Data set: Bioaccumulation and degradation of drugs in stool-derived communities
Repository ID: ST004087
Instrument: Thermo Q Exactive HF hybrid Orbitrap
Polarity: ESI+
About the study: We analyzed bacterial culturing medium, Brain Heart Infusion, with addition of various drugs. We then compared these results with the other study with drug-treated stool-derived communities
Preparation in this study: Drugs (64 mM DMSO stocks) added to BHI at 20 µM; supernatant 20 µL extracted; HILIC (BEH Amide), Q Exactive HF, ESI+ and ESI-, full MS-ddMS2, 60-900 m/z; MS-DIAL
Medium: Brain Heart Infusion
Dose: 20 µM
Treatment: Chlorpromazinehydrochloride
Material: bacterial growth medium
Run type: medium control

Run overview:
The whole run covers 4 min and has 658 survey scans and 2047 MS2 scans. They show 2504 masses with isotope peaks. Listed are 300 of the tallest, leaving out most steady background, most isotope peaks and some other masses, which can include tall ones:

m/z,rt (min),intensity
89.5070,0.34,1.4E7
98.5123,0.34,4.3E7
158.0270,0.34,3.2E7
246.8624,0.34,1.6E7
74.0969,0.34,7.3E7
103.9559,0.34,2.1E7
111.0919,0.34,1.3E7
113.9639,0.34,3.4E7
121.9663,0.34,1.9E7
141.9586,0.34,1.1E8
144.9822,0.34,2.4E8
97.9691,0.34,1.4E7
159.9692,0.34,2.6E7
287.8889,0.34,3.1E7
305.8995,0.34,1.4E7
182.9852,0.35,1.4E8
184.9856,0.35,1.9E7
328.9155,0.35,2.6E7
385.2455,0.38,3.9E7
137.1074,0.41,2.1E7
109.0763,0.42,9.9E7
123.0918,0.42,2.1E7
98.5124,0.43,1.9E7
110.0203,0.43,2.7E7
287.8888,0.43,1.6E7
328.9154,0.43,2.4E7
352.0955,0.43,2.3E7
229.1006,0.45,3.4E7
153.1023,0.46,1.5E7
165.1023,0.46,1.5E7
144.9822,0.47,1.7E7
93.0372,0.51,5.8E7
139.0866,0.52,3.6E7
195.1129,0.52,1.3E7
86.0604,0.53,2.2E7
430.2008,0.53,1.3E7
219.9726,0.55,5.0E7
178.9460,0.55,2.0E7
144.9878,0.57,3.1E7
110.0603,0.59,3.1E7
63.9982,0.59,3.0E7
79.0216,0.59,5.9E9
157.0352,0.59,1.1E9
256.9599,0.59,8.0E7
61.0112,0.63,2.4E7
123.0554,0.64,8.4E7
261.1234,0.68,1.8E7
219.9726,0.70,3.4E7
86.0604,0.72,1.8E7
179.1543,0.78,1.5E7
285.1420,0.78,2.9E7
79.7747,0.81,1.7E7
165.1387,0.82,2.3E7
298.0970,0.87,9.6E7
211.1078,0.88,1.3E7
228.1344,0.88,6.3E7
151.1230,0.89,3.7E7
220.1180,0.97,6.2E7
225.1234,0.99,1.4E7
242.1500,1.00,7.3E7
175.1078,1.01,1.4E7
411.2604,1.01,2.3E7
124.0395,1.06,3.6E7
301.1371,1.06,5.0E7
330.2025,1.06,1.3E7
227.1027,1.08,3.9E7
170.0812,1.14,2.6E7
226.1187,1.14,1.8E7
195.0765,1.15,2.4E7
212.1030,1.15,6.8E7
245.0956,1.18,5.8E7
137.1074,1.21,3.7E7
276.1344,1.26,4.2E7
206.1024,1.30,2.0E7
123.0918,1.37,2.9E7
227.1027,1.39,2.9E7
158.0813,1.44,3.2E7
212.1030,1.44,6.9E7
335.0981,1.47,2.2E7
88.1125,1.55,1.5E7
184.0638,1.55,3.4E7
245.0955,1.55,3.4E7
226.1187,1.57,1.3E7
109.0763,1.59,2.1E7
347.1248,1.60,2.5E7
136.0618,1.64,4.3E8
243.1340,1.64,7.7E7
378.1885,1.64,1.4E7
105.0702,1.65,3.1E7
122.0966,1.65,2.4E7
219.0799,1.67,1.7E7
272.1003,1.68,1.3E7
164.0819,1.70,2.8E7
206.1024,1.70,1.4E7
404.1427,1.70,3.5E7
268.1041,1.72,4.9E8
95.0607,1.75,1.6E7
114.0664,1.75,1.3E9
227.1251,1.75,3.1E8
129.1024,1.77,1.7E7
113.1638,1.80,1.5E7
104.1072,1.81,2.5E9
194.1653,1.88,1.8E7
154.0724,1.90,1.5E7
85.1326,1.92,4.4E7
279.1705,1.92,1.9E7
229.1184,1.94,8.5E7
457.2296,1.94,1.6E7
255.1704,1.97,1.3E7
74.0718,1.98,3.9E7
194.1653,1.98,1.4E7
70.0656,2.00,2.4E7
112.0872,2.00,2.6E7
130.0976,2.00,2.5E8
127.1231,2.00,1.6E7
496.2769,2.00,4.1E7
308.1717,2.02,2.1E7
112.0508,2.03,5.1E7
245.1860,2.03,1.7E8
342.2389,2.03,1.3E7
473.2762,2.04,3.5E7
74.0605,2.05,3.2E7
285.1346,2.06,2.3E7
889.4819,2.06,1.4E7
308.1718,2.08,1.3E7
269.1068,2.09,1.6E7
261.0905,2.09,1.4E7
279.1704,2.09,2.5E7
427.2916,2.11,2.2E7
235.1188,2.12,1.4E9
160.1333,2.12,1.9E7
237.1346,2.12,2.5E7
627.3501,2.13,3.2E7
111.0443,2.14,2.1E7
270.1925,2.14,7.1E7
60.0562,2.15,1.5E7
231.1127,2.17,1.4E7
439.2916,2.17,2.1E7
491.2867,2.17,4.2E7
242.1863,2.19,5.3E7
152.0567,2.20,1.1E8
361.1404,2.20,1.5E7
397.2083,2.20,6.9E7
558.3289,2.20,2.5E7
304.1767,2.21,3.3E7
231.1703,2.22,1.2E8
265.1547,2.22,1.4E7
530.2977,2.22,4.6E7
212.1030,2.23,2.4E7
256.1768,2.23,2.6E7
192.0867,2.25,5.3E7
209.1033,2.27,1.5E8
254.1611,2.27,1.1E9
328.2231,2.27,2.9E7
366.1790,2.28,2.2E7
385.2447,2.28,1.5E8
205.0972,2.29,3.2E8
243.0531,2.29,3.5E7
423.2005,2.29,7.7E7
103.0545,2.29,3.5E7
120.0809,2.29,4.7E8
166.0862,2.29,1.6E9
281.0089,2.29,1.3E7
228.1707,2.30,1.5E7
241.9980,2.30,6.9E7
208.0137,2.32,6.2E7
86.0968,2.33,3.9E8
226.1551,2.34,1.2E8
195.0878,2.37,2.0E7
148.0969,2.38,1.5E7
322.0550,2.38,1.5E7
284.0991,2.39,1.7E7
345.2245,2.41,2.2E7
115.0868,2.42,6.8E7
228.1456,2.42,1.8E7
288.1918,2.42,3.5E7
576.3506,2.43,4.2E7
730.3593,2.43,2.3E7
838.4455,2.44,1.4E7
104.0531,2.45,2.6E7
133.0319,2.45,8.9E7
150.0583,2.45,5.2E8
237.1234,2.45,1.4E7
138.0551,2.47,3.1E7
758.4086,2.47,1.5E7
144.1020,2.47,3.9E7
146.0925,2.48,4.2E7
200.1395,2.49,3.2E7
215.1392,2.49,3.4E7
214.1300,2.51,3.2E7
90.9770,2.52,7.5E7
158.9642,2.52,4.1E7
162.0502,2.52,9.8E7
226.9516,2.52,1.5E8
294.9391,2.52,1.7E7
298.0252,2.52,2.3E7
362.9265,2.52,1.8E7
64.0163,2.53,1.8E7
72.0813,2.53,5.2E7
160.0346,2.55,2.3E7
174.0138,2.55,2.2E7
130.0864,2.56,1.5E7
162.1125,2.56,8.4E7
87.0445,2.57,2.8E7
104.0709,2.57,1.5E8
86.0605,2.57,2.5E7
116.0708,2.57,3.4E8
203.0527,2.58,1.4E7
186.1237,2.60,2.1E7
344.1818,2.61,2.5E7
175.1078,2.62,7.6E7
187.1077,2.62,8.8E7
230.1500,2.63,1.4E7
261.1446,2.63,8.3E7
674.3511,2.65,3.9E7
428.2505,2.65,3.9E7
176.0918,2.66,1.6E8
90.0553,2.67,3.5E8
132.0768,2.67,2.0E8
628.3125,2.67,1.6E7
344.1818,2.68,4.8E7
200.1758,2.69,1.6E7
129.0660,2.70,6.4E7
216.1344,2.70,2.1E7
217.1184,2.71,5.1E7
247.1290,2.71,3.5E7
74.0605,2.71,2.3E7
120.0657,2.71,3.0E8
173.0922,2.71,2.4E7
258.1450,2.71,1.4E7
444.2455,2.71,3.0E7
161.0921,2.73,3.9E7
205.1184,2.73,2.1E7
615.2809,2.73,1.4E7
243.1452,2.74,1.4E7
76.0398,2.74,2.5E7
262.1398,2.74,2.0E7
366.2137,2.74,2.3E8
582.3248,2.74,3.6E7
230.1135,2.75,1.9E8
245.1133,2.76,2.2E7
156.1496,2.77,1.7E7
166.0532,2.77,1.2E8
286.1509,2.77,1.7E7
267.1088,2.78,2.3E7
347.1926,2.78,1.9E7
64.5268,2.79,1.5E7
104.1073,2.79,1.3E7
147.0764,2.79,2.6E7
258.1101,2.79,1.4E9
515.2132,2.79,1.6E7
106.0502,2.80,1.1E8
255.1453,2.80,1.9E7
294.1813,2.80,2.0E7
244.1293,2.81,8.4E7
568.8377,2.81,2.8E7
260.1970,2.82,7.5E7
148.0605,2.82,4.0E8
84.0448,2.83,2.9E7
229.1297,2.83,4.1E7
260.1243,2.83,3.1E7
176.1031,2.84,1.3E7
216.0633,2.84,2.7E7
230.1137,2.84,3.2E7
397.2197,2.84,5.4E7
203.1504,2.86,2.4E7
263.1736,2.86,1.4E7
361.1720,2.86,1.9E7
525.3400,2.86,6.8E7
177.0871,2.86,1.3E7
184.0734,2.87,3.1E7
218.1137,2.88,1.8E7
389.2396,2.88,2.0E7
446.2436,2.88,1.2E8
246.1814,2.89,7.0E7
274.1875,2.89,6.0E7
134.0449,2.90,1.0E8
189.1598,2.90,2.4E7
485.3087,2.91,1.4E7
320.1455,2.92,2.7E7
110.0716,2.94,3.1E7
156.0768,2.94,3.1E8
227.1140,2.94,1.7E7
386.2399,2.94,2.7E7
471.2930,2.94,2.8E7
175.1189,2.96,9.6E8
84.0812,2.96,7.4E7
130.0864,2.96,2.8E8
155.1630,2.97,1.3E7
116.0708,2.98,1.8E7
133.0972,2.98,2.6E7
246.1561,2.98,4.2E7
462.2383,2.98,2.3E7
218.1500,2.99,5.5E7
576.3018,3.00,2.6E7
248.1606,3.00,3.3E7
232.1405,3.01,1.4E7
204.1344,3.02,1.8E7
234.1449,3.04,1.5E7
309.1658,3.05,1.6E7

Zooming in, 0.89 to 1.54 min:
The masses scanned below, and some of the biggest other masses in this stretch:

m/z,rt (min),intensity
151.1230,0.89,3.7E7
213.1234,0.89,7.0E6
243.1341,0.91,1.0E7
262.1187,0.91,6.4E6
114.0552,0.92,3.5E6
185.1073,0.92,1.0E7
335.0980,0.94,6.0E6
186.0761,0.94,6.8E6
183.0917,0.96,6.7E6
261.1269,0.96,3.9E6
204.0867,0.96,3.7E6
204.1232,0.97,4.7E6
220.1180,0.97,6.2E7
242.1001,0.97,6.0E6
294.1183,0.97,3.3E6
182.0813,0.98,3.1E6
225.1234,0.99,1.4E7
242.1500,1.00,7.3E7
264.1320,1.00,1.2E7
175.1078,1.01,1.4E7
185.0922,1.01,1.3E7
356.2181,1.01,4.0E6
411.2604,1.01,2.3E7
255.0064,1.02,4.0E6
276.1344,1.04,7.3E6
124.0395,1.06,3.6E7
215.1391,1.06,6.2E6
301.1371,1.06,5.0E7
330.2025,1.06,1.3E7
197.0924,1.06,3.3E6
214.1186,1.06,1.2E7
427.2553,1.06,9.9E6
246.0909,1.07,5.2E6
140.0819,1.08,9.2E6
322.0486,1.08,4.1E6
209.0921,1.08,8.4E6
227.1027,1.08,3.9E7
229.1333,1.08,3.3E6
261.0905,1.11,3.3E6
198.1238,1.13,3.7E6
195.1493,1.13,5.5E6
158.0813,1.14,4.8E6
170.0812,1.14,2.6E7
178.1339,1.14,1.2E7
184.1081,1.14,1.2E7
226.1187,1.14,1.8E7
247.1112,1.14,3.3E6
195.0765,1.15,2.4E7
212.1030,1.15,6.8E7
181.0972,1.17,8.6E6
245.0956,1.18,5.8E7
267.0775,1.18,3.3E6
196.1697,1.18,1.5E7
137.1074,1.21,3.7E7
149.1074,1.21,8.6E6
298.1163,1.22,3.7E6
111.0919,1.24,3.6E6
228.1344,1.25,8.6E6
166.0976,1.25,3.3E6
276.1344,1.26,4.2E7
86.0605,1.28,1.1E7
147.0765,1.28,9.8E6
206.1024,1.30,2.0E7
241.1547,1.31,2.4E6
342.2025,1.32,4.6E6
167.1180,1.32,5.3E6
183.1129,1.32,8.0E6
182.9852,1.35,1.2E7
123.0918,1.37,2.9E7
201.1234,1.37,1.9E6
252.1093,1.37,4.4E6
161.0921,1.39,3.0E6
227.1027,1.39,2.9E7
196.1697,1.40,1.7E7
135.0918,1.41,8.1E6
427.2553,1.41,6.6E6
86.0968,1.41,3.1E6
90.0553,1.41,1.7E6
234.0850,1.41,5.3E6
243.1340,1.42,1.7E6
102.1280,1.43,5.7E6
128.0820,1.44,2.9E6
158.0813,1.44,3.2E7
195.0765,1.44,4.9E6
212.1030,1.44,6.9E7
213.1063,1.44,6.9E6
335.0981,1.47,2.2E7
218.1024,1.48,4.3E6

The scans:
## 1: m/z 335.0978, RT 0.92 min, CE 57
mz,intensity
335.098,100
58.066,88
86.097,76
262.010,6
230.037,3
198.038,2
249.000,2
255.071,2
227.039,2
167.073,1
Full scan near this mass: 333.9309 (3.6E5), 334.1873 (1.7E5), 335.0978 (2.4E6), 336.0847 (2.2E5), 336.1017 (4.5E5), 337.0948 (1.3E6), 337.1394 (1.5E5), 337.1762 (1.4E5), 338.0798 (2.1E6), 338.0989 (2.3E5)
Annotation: [M+H]+ of C17H19ClN2OS; best candidate, uncertain: 8-chloro-10-[3-(dimethylamino)propyl]-3-phenothiazinol, CN(C)CCCN1c2ccc(O)cc2Sc2ccc(Cl)cc21.
Candidates for C17H19ClN2OS [M+H]+, with the chance of each: 8-chloro-10-[3-(dimethylamino)propyl]-3-phenothiazinol, CN(C)CCCN1c2ccc(O)cc2Sc2ccc(Cl)cc21: 0.69; CN(C)CCCN1c2ccccc2S(=O)c2ccc(Cl)cc21: 0.06; other: 0.25
Fragment ions: 335.098 precursor; 262.010 C13H9ClNOS+; 86.097 C5H12N+; 58.066 C3H8N+

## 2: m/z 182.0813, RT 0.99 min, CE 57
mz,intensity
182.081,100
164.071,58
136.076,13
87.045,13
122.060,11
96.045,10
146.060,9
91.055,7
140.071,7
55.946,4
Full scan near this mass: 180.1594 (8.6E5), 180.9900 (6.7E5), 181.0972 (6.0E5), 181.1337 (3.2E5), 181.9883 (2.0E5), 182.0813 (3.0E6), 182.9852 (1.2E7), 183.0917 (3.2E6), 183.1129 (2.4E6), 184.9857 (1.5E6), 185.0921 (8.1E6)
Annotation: Ion C9H12NO3+, likely [M+H]+ of C9H11NO3; structure open.
Fragment ions: 182.081 precursor; 164.071 C9H10NO2+; 146.060 C9H8NO+; 140.071 C7H10NO2+; 136.076 C8H10NO+; 122.060 C7H8NO+; 96.045 C5H6NO+; 91.055 C7H7+; 87.045 C4H7O2+

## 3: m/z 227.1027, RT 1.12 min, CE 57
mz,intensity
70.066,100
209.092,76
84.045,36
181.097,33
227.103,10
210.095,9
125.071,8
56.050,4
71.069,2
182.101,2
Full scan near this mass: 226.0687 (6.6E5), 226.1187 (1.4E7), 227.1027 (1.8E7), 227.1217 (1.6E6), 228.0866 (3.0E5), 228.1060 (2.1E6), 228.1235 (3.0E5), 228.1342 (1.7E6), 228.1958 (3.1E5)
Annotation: Tentatively Cyclo(Pro-Glu), O=C(O)CCC1NC(=O)C2CCCN2C1=O or a related isomer (C10H14N2O4, [M+H]+).
Fragment ions: 227.103 precursor; 209.092 C10H13N2O3+; 181.097 C9H13N2O2+; 125.071 C6H9N2O+; 84.045 C4H6NO+; 70.066 C4H8N+; 56.050 C3H6N+

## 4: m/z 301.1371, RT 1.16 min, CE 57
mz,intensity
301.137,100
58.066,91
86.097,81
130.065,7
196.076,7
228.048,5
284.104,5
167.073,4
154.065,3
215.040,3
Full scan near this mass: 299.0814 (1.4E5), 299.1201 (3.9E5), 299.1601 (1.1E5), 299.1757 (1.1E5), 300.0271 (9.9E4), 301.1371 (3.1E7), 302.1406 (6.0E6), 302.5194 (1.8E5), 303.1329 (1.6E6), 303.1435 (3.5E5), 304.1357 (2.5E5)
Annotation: Tentatively 10-[3-(dimethylamino)propyl]phenothiazin-2-ol, CN(C)CCCN1c2ccccc2Sc2ccc(O)cc21 or a related isomer (C17H20N2OS, [M+H]+).
Fragment ions: 301.137 precursor; 228.048 C13H10NOS+; 196.076 C13H10NO+; 130.065 C9H8N+; 86.097 C5H12N+; 58.066 C3H8N+

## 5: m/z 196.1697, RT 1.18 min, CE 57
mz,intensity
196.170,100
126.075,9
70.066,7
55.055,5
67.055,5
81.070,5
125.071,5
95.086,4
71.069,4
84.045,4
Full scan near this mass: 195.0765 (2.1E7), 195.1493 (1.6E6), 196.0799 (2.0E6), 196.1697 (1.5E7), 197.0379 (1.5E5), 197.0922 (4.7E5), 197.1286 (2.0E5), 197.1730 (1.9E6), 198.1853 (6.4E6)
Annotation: Ion formula C12H22NO+; adduct and structure open.
Fragment ions: 196.170 precursor; 95.086 C7H11+; 84.045 C4H6NO+; 81.070 C6H9+; 70.066 C4H8N+; 67.055 C5H7+; 55.055 C4H7+

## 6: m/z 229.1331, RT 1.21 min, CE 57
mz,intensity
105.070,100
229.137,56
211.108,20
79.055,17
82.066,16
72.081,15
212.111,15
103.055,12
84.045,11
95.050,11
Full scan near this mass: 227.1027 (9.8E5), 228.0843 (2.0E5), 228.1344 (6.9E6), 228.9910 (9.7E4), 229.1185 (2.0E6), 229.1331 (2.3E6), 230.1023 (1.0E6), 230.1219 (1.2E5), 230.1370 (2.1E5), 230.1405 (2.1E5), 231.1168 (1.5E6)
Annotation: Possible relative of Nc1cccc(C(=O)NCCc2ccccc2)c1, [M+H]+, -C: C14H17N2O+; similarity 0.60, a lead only. Formula candidates: C14H17N2O+ 0.21. Fragments with one fitting formula: 105.070 C8H9+, 103.055 C8H7+, 95.050 C6H7O+, 84.045 C4H6NO+, 82.066 C5H8N+, 79.055 C6H7+, 72.081 C4H10N+.

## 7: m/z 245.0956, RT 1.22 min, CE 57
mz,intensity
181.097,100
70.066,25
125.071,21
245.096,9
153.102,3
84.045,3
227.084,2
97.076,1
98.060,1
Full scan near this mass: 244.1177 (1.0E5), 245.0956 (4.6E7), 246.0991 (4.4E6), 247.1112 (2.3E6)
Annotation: Tentatively Cyclo(L-Pro-OMet), C[S+]([O-])CCC1NC(=O)C2CCCN2C1=O or a related isomer (C10H16N2O3S, [M+H]+).
Fragment ions: 245.096 precursor; 181.097 C9H13N2O2+; 125.071 C6H9N2O+; 70.066 C4H8N+

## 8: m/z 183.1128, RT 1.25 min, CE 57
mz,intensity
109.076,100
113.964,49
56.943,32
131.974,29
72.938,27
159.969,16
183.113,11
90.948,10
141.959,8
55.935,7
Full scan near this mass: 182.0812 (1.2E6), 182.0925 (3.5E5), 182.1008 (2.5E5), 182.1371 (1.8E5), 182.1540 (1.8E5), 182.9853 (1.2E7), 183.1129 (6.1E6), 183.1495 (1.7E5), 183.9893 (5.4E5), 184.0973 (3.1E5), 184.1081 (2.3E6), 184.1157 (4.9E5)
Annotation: Reads as inorganic or metal-containing ion. This scan alone may not settle the call. The spectrum may be mixed.

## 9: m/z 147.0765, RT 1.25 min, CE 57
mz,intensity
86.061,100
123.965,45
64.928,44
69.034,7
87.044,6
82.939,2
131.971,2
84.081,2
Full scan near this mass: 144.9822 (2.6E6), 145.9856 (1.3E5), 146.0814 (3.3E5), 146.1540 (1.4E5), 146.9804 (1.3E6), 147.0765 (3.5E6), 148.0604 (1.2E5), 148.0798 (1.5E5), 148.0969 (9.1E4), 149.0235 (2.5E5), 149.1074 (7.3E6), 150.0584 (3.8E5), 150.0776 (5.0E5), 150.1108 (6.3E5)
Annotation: [M+H]+ of C5H10N2O3; best candidate, uncertain: 4-Ureido-butyric acid, NC(=O)NCCCC(=O)O.
Candidates for C5H10N2O3 [M+H]+, with the chance of each: 4-Ureido-butyric acid, NC(=O)NCCCC(=O)O: 0.50; other: 0.50
Fragment ions: 87.044 C4H7O2+; 86.061 C4H8NO+; 69.034 C4H5O+

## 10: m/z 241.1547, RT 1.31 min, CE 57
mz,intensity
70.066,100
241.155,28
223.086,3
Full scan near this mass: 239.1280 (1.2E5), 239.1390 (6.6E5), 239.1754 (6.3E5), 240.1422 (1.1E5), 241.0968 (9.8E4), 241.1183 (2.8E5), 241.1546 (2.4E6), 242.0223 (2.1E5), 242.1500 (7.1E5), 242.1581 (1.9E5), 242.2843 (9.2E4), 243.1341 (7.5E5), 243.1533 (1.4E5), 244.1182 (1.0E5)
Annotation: Best ion formula, uncertain: C12H21N2O3+.
Fragment ions: 241.155 precursor; 70.066 C4H8N+

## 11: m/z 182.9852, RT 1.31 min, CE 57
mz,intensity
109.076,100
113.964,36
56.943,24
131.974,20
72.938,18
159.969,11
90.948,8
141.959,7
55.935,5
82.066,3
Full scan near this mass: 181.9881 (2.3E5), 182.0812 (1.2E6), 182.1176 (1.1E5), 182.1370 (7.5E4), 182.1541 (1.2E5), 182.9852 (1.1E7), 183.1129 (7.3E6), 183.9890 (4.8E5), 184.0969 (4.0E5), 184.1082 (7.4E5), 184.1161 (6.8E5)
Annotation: Reads as inorganic or metal-containing ion.

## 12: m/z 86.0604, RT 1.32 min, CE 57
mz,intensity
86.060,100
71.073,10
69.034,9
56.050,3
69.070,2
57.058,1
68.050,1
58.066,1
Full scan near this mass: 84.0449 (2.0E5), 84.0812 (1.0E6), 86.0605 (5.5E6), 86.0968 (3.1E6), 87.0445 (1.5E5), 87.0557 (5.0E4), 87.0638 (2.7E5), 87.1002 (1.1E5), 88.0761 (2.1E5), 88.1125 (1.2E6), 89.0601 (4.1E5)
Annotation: Comes out with scan 9, whose fragments include this mass, so it may be a piece formed before the scan. From this scan alone: Best ion formula, uncertain: C4H8NO+.
Fragment ions: 86.060 precursor; 69.034 C4H5O+; 68.050 C4H6N+; 58.066 C3H8N+; 56.050 C3H6N+

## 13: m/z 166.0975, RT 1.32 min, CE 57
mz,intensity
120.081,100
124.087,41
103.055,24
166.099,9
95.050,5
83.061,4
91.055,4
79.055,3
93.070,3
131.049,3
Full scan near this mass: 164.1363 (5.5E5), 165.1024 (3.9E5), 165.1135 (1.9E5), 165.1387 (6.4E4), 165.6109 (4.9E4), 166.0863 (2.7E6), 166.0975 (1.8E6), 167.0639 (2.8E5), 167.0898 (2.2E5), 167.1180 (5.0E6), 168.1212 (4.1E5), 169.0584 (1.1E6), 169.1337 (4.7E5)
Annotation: Ion C8H12N3O+, likely [M+H]+ of C8H11N3O; structure open. The spectrum may be mixed.

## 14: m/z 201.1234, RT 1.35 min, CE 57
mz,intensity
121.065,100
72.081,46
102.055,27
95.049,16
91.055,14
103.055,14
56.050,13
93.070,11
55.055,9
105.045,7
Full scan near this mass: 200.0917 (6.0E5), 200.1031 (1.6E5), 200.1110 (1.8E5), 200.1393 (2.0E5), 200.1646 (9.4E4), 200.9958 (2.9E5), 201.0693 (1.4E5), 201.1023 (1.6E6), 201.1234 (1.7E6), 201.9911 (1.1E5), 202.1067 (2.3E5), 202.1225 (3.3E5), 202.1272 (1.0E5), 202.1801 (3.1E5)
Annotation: Tentatively 1-(2-amino-3-methylbutanoyl)azetidine-2-carboxylic acid, CC(C)C(N)C(=O)N1CCC1C(=O)O or a related isomer (C9H16N2O3, [M+H]+). The spectrum may be mixed.
Fragment ions: 121.065 C8H9O+; 105.045 C6H5N2+; 103.055 C8H7+; 102.055 C4H8NO2+; 95.049 C6H7O+; 93.070 C7H9+; 91.055 C7H7+; 72.081 C4H10N+; 56.050 C3H6N+; 55.055 C4H7+

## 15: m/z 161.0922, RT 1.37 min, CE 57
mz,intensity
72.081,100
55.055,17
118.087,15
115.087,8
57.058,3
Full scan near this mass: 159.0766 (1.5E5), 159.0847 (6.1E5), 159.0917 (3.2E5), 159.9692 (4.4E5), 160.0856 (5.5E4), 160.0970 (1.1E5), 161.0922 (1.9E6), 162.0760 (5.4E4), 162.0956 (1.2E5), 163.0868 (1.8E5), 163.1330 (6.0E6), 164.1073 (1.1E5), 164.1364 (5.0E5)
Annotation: Likely N-carbamoyl-valine, CC(C)C(NC(N)=O)C(=O)O (C6H12N2O3, [M+H]+).
Candidates for C6H12N2O3 [M+H]+, with the chance of each: N-carbamoyl-valine, CC(C)C(NC(N)=O)C(=O)O: 0.80; other: 0.20
Fragment ions: 118.087 C5H12NO2+; 115.087 C5H11N2O+; 72.081 C4H10N+ valine immonium; 55.055 C4H7+

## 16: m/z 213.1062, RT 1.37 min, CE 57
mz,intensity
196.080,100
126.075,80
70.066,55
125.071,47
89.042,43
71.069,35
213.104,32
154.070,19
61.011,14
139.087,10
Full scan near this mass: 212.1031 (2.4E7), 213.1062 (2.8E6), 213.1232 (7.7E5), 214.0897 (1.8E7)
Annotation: Ion formula C9H14N3O3+; adduct and structure open. The selected precursor is its M+1 isotope peak.

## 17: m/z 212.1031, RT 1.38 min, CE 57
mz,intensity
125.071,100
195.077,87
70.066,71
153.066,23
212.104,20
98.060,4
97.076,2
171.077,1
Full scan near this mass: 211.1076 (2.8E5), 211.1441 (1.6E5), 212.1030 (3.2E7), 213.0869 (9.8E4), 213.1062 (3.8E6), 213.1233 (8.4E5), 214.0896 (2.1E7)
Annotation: Ion formula C9H14N3O3+; adduct and structure open. Possibly formed in the source.
Fragment ions: 212.104 precursor; 195.077 C9H11N2O3+; 153.066 C7H9N2O2+; 125.071 C6H9N2O+; 70.066 C4H8N+

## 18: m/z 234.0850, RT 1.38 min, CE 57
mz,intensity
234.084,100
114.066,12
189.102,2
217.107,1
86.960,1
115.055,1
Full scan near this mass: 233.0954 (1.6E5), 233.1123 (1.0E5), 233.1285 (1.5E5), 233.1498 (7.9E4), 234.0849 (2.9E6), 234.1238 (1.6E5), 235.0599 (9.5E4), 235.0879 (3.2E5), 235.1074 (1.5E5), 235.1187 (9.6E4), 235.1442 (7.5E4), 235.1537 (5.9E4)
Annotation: Appears at about the same time as scan 17, and the two masses fit one molecule, C9H13N3O3, as [M+H]+ there and [M+Na]+ here. So this ion is probably C9H13N3NaO3+.
Fragment ions: 234.084 precursor; 114.066 C4H8N3O+

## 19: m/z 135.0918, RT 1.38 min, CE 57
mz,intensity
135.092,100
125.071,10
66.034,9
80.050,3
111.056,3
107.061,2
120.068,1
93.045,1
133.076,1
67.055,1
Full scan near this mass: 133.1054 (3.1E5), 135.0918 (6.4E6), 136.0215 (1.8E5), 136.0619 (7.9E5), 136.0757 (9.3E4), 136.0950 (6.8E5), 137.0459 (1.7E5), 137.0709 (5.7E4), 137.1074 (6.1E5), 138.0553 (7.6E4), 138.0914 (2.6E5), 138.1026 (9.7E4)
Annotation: Ion C8H11N2+, likely [M+H]+ of C8H10N2; structure open.
Candidates for C8H10N2 [M+H]+, with the chance of each: 5,6,7,8-tetrahydroquinoxaline, c1cnc2c(n1)CCCC2: 0.13; 2-Allyl-6-methylpyrazine, C=CCc1cncc(C)n1: 0.06; other: 0.81
Fragment ions: 135.092 precursor; 120.068 C7H8N2+•; 107.061 C6H7N2+; 93.045 C5H5N2+; 80.050 C5H6N+; 67.055 C5H7+; 66.034 C4H4N+

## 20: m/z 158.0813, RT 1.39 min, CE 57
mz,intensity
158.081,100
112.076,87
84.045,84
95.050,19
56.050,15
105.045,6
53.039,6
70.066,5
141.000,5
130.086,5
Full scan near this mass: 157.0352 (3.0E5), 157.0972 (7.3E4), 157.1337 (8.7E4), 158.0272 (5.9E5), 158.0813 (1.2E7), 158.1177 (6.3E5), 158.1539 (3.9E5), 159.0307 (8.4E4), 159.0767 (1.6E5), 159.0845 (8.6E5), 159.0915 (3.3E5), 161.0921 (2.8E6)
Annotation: Ion formula C7H12NO3+; adduct and structure open.
Fragment ions: 158.081 precursor; 130.086 C6H12NO2+; 112.076 C6H10NO+; 95.050 C6H7O+; 84.045 C4H6NO+; 70.066 C4H8N+; 56.050 C3H6N+; 53.039 C4H5+

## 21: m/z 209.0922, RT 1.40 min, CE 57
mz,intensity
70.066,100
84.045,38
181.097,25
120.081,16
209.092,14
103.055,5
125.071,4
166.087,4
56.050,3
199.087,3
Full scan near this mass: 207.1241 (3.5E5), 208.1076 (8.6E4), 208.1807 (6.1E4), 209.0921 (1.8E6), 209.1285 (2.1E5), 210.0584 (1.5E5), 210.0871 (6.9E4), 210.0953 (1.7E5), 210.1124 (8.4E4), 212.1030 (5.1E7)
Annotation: This mass peaks at the same time as that of scan 3, and the two masses fit one molecule, C10H14N2O4, as [M+H]+ there and [M+H-H2O]+ here. So this ion is probably C10H13N2O3+.
Fragment ions: 209.092 precursor; 181.097 C9H13N2O2+; 166.087 C9H12NO2+; 125.071 C6H9N2O+; 120.081 C8H10N+; 103.055 C8H7+; 84.045 C4H6NO+; 70.066 C4H8N+

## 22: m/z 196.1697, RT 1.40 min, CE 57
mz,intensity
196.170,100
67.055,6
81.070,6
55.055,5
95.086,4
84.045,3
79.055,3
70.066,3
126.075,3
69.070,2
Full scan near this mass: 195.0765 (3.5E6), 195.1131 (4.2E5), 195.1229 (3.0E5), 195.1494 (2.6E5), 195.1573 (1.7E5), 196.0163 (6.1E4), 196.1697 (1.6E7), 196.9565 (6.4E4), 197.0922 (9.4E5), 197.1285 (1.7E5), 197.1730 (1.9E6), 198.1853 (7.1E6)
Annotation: Ion formula C12H22NO+; adduct and structure open.
Fragment ions: 196.170 precursor; 95.086 C7H11+; 84.045 C4H6NO+; 81.070 C6H9+; 79.055 C6H7+; 70.066 C4H8N+; 69.070 C5H9+; 67.055 C5H7+; 55.055 C4H7+

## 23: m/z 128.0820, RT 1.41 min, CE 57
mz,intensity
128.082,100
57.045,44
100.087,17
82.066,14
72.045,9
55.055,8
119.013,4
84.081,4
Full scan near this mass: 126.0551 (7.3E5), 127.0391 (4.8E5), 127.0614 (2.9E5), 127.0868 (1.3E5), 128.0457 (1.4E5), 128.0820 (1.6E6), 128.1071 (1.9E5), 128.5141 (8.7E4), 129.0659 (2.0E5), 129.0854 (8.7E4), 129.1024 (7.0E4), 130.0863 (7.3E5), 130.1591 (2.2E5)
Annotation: Ion formula C5H10N3O+; adduct and structure open.
Candidates for C5H9N3O [M+H]+, with the chance of each: 2-imino-1,5-dimethylimidazolidin-4-one, CC1C(=O)NC(=N)N1C: 0.08; 2-imino-1,3-dimethylimidazolidin-4-one, CN1CC(=O)N(C)C1=N: 0.06; 5-methyl-2-methyliminoimidazolidin-4-one, CN=C1NC(=O)C(C)N1: 0.05; other: 0.81
Fragment ions: 128.082 precursor; 100.087 C4H10N3+; 72.045 C3H6NO+; 57.045 C2H5N2+; 55.055 C4H7+

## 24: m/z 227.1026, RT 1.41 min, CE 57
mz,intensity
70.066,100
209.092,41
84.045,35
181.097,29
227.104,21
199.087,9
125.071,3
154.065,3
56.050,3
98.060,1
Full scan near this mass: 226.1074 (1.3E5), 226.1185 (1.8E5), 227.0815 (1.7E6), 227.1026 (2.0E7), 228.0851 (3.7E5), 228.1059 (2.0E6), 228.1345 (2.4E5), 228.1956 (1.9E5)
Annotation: Tentatively Cyclo(Pro-Glu), O=C(O)CCC1NC(=O)C2CCCN2C1=O or a related isomer (C10H14N2O4, [M+H]+). Class: Carboxylic acids and derivatives.
Fragment ions: 227.104 precursor; 209.092 C10H13N2O3+; 181.097 C9H13N2O2+; 84.045 C4H6NO+; 70.066 C4H8N+

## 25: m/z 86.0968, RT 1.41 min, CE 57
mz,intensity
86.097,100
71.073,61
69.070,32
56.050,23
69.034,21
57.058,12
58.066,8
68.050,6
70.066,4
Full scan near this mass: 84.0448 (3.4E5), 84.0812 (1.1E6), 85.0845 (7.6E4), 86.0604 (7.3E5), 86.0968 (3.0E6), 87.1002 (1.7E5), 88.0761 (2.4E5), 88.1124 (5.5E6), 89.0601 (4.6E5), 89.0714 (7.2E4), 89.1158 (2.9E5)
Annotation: Ion formula C5H12N+; adduct and structure open.
Fragment ions: 86.097 precursor; 70.066 C4H8N+; 69.070 C5H9+; 58.066 C3H8N+; 56.050 C3H6N+

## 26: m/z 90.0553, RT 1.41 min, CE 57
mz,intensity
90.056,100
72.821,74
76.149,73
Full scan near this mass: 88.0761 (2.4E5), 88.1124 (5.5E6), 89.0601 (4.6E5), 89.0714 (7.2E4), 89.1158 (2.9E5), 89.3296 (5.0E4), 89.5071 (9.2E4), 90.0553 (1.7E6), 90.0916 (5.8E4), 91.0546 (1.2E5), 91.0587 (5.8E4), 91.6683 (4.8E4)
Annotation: Best ion formula, uncertain: C3H8NO2+. This scan alone may not settle the call. Some main peaks are unassigned, so the spectrum may be mixed.

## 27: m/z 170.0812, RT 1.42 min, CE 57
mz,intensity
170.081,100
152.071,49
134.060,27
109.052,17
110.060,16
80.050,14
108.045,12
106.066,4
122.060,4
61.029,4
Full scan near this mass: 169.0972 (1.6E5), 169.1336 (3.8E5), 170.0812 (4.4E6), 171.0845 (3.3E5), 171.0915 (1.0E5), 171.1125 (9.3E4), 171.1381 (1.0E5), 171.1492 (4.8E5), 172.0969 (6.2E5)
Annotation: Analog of Ginkgotoxin (COCc1c(CO)cnc(C)c1O); mass difference -14.0157, -CH2. (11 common, 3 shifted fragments) Formula C8H11NO3, [M+H]+. Reads as one CH2 fewer (demethylated form or lower homolog). Treat the relationship as a lead only.
Fragment ions: 170.081 precursor; 152.071 C8H10NO2+; 134.060 C8H8NO+; 110.060 C6H8NO+; 109.052 C6H7NO+•; 106.066 C7H8N+; 80.050 C5H6N+

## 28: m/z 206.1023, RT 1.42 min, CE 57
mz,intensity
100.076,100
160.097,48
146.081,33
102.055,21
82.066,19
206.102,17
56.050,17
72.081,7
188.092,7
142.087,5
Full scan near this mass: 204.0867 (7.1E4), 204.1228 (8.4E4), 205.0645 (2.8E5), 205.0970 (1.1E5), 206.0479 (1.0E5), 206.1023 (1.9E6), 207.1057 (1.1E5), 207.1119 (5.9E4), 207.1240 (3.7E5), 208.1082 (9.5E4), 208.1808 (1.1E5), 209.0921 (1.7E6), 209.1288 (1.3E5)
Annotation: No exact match. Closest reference: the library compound, CC(NC(C(=O)O)C(C)O)C(=O)O ([M+H]+ 192.0866), shifted by +14.0157 (+CH2). (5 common, 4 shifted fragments) So [M+H]+ of C8H15NO5. The scaffold is a hypothesis.
Fragment ions: 206.102 precursor; 188.092 C8H14NO4+; 160.097 C7H14NO3+; 146.081 C6H12NO3+; 142.087 C7H12NO2+; 102.055 C4H8NO2+; 100.076 C5H10NO+; 82.066 C5H8N+; 56.050 C3H6N+

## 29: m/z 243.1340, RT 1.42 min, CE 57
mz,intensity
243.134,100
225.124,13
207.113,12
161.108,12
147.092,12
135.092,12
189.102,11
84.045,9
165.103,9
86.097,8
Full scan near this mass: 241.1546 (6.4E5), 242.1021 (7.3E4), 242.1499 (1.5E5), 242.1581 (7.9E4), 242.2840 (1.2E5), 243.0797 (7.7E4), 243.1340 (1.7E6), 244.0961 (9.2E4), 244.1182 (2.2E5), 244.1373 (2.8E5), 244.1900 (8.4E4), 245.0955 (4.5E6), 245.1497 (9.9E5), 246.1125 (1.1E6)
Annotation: Ion C11H19N2O4+, likely [M+H]+ of C11H18N2O4; structure open.
Fragment ions: 243.134 precursor; 225.124 C11H17N2O3+; 207.113 C11H15N2O2+; 189.102 C11H13N2O+; 165.103 C9H13N2O+; 161.108 C10H13N2+; 147.092 C9H11N2+; 135.092 C8H11N2+; 86.097 C5H12N+; 84.045 C4H6NO+

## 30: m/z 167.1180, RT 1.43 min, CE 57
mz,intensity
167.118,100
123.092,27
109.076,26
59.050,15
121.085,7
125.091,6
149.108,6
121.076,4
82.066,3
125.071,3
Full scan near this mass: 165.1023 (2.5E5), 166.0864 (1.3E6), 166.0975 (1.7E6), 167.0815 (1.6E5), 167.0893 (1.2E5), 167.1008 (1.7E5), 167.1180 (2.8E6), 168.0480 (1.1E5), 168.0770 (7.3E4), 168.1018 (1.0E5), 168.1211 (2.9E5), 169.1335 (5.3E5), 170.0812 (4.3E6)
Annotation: Ion formula C9H15N2O+; adduct and structure open.
Fragment ions: 167.118 precursor; 149.108 C9H13N2+; 125.071 C6H9N2O+; 123.092 C7H11N2+; 121.076 C7H9N2+; 109.076 C6H9N2+; 82.066 C5H8N+; 59.050 C3H7O+

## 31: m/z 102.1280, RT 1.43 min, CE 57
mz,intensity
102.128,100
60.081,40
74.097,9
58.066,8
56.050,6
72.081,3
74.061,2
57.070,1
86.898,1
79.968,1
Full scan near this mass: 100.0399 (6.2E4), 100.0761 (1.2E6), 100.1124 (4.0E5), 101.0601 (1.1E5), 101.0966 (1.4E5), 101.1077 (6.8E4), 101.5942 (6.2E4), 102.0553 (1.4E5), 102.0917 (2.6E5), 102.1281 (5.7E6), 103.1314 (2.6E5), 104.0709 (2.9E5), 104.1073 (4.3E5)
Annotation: Ion formula C6H16N+; adduct and structure open. Class: Organonitrogen compounds.
Fragment ions: 102.128 precursor; 74.097 C4H12N+; 72.081 C4H10N+; 60.081 C3H10N+; 58.066 C3H8N+

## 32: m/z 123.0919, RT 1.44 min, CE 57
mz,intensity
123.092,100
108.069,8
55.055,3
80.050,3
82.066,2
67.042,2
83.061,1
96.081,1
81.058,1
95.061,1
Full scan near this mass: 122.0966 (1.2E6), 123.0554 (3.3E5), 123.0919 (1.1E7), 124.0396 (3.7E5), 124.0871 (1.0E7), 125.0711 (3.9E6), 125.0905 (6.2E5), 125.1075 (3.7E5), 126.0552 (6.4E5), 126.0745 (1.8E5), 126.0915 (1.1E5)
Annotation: Ion formula C7H11N2+; adduct and structure open.
Fragment ions: 123.092 precursor; 108.069 C6H8N2+•; 96.081 C6H10N+; 95.061 C5H7N2+; 83.061 C4H7N2+; 82.066 C5H8N+; 80.050 C5H6N+; 55.055 C4H7+

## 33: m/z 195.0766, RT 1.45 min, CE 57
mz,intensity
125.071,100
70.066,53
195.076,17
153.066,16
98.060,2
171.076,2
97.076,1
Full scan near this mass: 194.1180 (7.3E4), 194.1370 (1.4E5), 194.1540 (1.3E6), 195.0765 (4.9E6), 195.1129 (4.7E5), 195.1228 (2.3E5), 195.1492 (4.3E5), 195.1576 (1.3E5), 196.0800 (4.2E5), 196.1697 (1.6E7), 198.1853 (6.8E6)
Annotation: Appears at about the same time as scan 17, and the two masses fit one molecule, C9H13N3O3, as [M+H]+ there and [M+H-NH3]+ here. So this ion is probably C9H11N2O3+.
Fragment ions: 195.076 precursor; 153.066 C7H9N2O2+; 125.071 C6H9N2O+; 70.066 C4H8N+

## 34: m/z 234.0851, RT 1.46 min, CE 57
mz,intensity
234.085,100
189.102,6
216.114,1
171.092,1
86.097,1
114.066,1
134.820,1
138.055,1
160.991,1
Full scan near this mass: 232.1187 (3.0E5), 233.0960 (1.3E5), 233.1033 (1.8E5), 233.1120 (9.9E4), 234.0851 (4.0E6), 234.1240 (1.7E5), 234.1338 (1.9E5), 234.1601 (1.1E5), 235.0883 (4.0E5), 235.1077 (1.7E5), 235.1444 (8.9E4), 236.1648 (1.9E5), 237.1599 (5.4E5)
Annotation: Appears at about the same time as scan 17, and the two masses fit one molecule, C9H13N3O3, as [M+H]+ there and [M+Na]+ here. So this ion is probably C9H13N3NaO3+.

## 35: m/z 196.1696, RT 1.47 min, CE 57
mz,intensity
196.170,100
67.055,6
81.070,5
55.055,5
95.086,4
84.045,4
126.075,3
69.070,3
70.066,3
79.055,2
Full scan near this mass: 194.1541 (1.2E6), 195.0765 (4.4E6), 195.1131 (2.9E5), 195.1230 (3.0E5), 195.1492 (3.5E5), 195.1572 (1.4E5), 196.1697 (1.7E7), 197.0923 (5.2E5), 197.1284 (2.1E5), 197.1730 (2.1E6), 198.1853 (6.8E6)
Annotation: Ion C12H22NO+, likely [M+H]+ of C12H21NO; structure open.
Candidates for C12H21NO [M+H]+, with the chance of each: 5-[(E)-oct-1-enyl]pyrrolidin-2-one, CCCCCCC=CC1CCC(=O)N1: 0.16; other: 0.84
Fragment ions: 196.170 precursor; 95.086 C7H11+; 84.045 C4H6NO+; 81.070 C6H9+; 79.055 C6H7+; 70.066 C4H8N+; 69.070 C5H9+; 67.055 C5H7+; 55.055 C4H7+

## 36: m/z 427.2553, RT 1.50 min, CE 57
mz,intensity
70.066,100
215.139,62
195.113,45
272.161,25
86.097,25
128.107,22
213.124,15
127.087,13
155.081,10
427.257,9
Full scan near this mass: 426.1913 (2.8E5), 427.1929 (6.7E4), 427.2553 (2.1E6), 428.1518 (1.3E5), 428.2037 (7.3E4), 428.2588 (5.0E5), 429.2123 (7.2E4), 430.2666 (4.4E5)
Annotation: Ion C20H35N4O6+, likely [M+H]+ of C20H34N4O6; structure open. Class: Polypeptides.
Candidates for C20H34N4O6 [M+H]+, with the chance of each: CC(=O)NC(CC(C)C)C(=O)NCC(=O)N1CCCC1C(=O)NC(C(=O)O)C(C)C (in silico): 0.12; other: 0.88
Fragment ions: 427.257 precursor; 272.161 C12H22N3O4+; 215.139 C10H19N2O3+; 213.124 C10H17N2O3+; 195.113 C10H15N2O2+; 155.081 C7H11N2O2+; 128.107 C7H14NO+; 127.087 C6H11N2O+; 86.097 C5H12N+; 70.066 C4H8N+

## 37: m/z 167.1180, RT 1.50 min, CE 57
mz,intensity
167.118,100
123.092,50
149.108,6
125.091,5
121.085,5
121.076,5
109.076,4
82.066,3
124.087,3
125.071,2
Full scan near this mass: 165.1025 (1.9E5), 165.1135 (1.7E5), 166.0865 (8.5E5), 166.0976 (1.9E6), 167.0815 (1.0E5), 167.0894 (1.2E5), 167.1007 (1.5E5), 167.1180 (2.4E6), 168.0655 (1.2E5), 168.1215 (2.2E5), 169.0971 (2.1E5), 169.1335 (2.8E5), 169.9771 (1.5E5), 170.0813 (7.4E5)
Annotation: Ion formula C9H15N2O+; adduct and structure open.
Fragment ions: 167.118 precursor; 149.108 C9H13N2+; 123.092 C7H11N2+; 121.076 C7H9N2+; 109.076 C6H9N2+; 82.066 C5H8N+

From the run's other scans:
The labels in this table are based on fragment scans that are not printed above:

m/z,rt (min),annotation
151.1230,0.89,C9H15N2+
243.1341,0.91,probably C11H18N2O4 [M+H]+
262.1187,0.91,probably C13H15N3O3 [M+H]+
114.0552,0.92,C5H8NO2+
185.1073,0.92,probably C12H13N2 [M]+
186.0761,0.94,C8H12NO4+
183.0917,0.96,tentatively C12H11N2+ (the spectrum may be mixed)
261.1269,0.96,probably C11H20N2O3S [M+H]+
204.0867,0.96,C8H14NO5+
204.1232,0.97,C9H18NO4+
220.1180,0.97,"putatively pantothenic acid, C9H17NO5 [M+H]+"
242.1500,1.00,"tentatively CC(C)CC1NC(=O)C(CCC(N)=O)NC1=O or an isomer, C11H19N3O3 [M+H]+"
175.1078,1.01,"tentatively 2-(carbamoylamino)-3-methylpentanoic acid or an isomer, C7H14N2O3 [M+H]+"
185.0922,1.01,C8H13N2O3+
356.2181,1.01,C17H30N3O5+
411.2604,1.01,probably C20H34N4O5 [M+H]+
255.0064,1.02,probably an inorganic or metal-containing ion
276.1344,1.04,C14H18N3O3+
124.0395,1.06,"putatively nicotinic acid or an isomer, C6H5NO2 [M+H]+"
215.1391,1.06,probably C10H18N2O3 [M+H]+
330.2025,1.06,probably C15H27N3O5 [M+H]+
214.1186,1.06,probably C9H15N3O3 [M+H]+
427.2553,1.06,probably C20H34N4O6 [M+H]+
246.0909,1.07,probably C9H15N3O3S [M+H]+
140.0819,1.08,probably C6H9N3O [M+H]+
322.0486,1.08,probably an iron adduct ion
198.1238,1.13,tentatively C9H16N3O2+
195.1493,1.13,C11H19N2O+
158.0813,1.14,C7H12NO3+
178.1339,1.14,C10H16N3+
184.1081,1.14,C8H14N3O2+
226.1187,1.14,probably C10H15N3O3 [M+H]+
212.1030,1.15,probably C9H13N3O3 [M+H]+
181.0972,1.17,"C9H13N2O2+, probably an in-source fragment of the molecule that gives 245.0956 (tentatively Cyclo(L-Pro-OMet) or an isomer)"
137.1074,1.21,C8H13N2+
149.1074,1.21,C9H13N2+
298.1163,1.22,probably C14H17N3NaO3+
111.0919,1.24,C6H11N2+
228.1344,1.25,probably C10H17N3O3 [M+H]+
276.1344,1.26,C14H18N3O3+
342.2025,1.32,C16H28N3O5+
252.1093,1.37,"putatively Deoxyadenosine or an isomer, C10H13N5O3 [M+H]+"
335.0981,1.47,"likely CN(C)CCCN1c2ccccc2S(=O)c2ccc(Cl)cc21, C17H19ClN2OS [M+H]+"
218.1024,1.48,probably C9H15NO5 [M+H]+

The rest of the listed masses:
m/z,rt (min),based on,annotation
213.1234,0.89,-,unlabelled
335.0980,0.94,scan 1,"tentatively 8-chloro-10-[3-(dimethylamino)propyl]-3-phenothiazinol, C17H19ClN2OS [M+H]+"
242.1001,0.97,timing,probably [M+Na]+ of the molecule that gives 220.1180 (putatively pantothenic acid)
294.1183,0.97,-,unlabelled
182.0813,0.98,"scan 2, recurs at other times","probably C9H11NO3 [M+H]+ (perhaps background, or a peak's tail)"
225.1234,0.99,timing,probably [M+H-NH3]+ of the molecule that gives 242.1500 (tentatively CC(C)CC1NC(=O)C(CCC(N)=O)NC1=O or an isomer)
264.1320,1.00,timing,probably [M+Na]+ of the molecule that gives 242.1500 (tentatively CC(C)CC1NC(=O)C(CCC(N)=O)NC1=O or an isomer)
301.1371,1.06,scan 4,"tentatively 10-[3-(dimethylamino)propyl]phenothiazin-2-ol or an isomer, C17H20N2OS [M+H]+"
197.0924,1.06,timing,probably [M+H-NH3]+ of the molecule that gives 214.1186 (C9H15N3O3)
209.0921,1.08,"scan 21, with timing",probably [M+H-H2O]+ of the molecule that gives 227.1027 (tentatively Cyclo(Pro-Glu) or an isomer)
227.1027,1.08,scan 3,"tentatively Cyclo(Pro-Glu) or an isomer, C10H14N2O4 [M+H]+"
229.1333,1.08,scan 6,unlabelled
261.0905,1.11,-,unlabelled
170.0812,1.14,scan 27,probably C8H11NO3 [M+H]+
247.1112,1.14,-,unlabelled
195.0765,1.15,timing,probably [M+H-NH3]+ of the molecule that gives 212.1030 (C9H13N3O3)
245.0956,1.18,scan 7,"tentatively Cyclo(L-Pro-OMet) or an isomer, C10H16N2O3S [M+H]+"
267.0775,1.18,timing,probably [M+Na]+ of the molecule that gives 245.0956 (tentatively Cyclo(L-Pro-OMet) or an isomer)
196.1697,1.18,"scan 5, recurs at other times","C12H22NO+ (perhaps background, or a peak's tail)"
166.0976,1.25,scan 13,probably C8H11N3O [M+H]+ (the spectrum may be mixed)
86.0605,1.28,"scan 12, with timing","C4H8NO+, probably an in-source fragment of the molecule that gives 147.0765 (tentatively 4-Ureido-butyric acid)"
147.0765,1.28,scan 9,"tentatively 4-Ureido-butyric acid, C5H10N2O3 [M+H]+"
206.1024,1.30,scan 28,probably C8H15NO5 [M+H]+
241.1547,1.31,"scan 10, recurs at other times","tentatively C12H21N2O3+ (perhaps background, or a peak's tail)"
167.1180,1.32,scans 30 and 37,C9H15N2O+
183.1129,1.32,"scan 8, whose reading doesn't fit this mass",unlabelled
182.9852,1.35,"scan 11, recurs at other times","probably an inorganic or metal-containing ion (perhaps background, or a peak's tail)"
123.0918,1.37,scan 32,C7H11N2+
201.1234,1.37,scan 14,"tentatively 1-(2-amino-3-methylbutanoyl)azetidine-2-carboxylic acid or an isomer, C9H16N2O3 [M+H]+ (the spectrum may be mixed)"
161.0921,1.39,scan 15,"likely N-carbamoyl-valine, C6H12N2O3 [M+H]+"
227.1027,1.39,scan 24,"tentatively Cyclo(Pro-Glu) or an isomer, C10H14N2O4 [M+H]+"
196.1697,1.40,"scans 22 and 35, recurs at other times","probably C12H21NO [M+H]+ (perhaps background, or a peak's tail)"
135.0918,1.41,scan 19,probably C8H10N2 [M+H]+
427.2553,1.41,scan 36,probably C20H34N4O6 [M+H]+
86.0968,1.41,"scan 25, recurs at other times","C5H12N+ (perhaps background, or a peak's tail)"
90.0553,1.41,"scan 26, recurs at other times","tentatively C3H8NO2+ (the spectrum may be mixed) (perhaps background, or a peak's tail)"
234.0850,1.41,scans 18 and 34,probably C9H13N3O3 [M+Na]+
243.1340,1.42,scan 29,probably C11H18N2O4 [M+H]+
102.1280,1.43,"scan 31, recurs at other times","C6H16N+ (perhaps background, or a peak's tail)"
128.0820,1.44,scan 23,C5H10N3O+
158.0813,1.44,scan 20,C7H12NO3+
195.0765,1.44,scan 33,C9H11N2O3+
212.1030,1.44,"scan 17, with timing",probably [M+H]+ of the molecule that gives 234.0850 (C9H13N3O3)
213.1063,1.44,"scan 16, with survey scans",probably an isotope peak of 212.1030

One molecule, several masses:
- At 0.97 min, 2 masses probably come from one molecule, putatively pantothenic acid (C9H17NO5): 220.1180 [M+H]+ and 242.1001 [M+Na]+.
- At 1.00 min, 3 masses probably come from one molecule, tentatively CC(C)CC1NC(=O)C(CCC(N)=O)NC1=O or an isomer (C11H19N3O3): 242.1500 [M+H]+, 264.1320 [M+Na]+ and 225.1234 [M+H-NH3]+.
- At 1.06 min, 2 masses probably come from one molecule, C9H15N3O3: 214.1186 [M+H]+ and 197.0924 [M+H-NH3]+.
- At 1.08 min, 2 masses probably come from one molecule, tentatively Cyclo(Pro-Glu) or an isomer (C10H14N2O4): 227.1027 [M+H]+ and 209.0921 [M+H-H2O]+.
- At 1.15 min, 2 masses probably come from one molecule, C9H13N3O3: 212.1030 [M+H]+ and 195.0765 [M+H-NH3]+.
- At 1.18 min, 3 masses probably come from one molecule, tentatively Cyclo(L-Pro-OMet) or an isomer (C10H16N2O3S): 245.0956 [M+H]+, 267.0775 [M+Na]+ and 181.0972 fragment.
- At 1.28 min, 2 masses probably come from one molecule, tentatively 4-Ureido-butyric acid (C5H10N2O3): 147.0765 [M+H]+ and 86.0605 fragment.
- At 1.41 min, 2 masses probably come from one molecule, C9H13N3O3: 234.0850 [M+Na]+ and 212.1030 [M+H]+.